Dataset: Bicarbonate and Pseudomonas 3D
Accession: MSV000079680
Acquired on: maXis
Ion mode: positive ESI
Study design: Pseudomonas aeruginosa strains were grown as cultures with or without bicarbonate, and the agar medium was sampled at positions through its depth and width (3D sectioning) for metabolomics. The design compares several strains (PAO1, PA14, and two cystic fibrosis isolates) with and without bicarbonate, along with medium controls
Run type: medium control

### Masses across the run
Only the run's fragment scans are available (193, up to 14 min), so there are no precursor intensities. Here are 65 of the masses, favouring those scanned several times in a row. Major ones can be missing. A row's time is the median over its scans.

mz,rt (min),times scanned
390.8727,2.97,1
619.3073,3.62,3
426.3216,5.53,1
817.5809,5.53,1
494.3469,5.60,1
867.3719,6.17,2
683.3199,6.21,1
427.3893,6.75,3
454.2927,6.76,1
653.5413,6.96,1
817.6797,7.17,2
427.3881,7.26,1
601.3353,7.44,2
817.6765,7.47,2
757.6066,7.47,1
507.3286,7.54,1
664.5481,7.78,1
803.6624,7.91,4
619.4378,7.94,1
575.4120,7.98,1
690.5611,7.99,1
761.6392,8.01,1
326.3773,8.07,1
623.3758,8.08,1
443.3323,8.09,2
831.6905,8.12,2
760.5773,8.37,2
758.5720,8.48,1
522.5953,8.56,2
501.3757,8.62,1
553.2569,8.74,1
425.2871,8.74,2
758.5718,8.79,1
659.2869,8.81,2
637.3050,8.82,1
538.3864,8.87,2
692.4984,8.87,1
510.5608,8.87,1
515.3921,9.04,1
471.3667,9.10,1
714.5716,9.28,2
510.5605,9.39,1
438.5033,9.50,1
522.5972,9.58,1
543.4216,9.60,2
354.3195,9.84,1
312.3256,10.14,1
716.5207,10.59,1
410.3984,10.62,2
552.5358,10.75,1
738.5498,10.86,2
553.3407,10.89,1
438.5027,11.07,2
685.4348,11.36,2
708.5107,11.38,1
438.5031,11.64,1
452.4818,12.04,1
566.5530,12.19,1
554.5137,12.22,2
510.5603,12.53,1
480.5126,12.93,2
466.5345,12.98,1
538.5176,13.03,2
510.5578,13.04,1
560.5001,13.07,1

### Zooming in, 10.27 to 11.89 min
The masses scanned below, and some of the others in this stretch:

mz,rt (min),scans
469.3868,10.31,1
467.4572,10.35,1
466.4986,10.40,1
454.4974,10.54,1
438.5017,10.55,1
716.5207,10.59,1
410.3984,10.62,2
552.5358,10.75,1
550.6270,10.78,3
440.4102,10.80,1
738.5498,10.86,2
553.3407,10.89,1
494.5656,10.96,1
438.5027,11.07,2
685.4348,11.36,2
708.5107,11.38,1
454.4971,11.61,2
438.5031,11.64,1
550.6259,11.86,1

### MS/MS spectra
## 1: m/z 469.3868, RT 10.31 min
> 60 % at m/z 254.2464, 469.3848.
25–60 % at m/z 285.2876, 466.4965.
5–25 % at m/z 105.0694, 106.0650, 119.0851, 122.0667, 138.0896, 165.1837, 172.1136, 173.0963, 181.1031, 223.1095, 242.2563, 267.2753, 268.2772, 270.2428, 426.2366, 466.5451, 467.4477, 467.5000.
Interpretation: By mass alone: 119.0851 C9H11+, 106.0650 C7H8N+, 105.0694 C8H9+. No formula scored well. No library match.

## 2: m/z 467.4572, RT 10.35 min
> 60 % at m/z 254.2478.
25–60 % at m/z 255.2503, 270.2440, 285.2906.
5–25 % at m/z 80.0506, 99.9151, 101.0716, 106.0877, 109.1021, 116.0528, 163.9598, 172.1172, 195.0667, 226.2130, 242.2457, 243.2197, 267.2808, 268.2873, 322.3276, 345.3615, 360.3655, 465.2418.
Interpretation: By mass alone: 109.1021 C8H13+, 101.0716 C4H9N2O+, 80.0506 C5H6N+. No formula scored well. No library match.

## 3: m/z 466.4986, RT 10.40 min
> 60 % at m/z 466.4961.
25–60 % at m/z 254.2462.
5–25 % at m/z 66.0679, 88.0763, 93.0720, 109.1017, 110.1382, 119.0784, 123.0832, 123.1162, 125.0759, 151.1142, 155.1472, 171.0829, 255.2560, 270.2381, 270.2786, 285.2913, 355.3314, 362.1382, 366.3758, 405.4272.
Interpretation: Tentative composition C31H64NO+.

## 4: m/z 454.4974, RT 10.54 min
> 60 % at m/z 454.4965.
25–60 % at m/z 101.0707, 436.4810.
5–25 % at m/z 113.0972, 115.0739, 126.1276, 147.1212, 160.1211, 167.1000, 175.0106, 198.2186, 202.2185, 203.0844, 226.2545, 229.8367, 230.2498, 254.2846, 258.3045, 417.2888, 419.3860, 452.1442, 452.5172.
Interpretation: Tentative composition C30H64NO+. This scan alone may not settle the call. Much of the strong signal is not assigned to this ion.

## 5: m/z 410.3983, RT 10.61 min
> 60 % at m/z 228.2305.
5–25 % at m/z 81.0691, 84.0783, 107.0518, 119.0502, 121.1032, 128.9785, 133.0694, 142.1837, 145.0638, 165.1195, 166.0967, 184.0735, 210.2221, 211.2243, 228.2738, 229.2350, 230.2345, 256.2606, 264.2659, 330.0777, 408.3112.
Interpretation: Tentative composition C26H52NO2+. Class: Fatty Acyls.
Peak formulas, by exact mass: 81.0691: C6H9+ | 210.2221: C14H28N+ | 228.2305: C14H30NO+

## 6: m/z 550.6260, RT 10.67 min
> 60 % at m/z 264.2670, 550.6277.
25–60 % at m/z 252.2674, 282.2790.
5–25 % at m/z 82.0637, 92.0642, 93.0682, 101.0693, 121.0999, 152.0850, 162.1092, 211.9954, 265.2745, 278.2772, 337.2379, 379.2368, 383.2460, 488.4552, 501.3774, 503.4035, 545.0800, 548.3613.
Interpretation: Tentative composition C38H80N+. This scan alone may not settle the call.

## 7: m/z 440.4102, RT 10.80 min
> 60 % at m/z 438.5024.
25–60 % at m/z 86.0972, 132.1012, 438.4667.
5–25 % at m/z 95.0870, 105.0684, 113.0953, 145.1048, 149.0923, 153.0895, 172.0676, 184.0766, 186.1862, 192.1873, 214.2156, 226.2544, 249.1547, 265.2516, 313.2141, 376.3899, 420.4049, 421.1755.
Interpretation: Tentative composition C27H54NO3+. Much of the strong signal is not assigned to this ion.

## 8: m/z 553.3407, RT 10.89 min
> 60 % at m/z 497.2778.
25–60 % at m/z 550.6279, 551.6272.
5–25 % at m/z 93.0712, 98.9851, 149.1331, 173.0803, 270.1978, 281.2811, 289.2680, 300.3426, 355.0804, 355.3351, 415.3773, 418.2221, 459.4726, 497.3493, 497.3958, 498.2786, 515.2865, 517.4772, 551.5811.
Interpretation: Neutral losses: C4H8 to 497.2778. By mass alone: 149.1331 C11H17+. No formula scored well. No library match.

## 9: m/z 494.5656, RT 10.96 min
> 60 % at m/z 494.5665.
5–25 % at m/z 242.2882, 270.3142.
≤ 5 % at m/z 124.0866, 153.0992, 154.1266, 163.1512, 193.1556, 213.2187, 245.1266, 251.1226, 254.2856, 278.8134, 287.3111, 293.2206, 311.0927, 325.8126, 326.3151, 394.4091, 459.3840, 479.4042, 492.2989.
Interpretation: Tentative composition C34H72N+.

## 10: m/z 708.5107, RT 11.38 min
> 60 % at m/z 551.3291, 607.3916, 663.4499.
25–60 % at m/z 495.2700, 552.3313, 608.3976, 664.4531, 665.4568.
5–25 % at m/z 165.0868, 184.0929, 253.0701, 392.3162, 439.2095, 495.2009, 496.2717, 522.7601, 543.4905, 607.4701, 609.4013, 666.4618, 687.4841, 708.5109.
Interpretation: Neutral losses: C3H6 to 666.4618, C2H7N to 663.4499. No formula scored well. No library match.

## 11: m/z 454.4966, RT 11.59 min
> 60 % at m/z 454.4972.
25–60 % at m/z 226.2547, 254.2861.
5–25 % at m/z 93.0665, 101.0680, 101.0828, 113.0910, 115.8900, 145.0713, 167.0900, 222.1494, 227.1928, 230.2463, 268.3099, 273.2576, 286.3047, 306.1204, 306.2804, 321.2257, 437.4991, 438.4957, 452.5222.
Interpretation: Tentative composition C30H64NO+. This scan alone may not settle the call. Much of the strong signal is not assigned to this ion.

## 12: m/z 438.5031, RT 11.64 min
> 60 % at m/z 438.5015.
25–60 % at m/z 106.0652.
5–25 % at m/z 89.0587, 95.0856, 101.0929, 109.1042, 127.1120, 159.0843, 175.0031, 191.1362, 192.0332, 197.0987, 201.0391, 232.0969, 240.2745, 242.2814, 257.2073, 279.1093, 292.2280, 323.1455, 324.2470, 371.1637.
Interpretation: Tentative composition C30H64N+. Much of the strong signal is not assigned to this ion.

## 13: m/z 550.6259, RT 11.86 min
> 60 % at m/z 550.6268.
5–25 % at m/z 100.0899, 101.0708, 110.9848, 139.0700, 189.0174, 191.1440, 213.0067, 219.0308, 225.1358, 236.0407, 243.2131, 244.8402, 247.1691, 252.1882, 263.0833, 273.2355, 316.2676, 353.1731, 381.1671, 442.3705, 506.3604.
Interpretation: Tentative composition C38H80N+. This scan alone may not settle the call.

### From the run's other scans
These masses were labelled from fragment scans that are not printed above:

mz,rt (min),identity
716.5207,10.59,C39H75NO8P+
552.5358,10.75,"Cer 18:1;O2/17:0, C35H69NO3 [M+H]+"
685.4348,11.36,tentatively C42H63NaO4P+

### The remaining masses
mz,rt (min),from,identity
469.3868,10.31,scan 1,unknown
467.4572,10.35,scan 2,unknown
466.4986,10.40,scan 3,tentatively C31H64NO+
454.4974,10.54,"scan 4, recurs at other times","tentatively C30H64NO+ (the spectrum may be mixed) (perhaps background, or a peak's tail)"
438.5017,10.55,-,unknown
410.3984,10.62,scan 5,tentatively C26H52NO2+
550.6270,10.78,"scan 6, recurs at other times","tentatively C38H80N+ (perhaps background, or a peak's tail)"
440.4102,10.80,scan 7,tentatively C27H54NO3+ (the spectrum may be mixed)
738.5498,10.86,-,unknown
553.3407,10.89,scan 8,unknown
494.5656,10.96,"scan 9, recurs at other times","tentatively C34H72N+ (perhaps background, or a peak's tail)"
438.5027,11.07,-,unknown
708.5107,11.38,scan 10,unknown
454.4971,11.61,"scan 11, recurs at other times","tentatively C30H64NO+ (the spectrum may be mixed) (perhaps background, or a peak's tail)"
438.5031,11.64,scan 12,tentatively C30H64N+ (the spectrum may be mixed)
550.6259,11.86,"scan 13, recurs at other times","tentatively C38H80N+ (perhaps background, or a peak's tail)"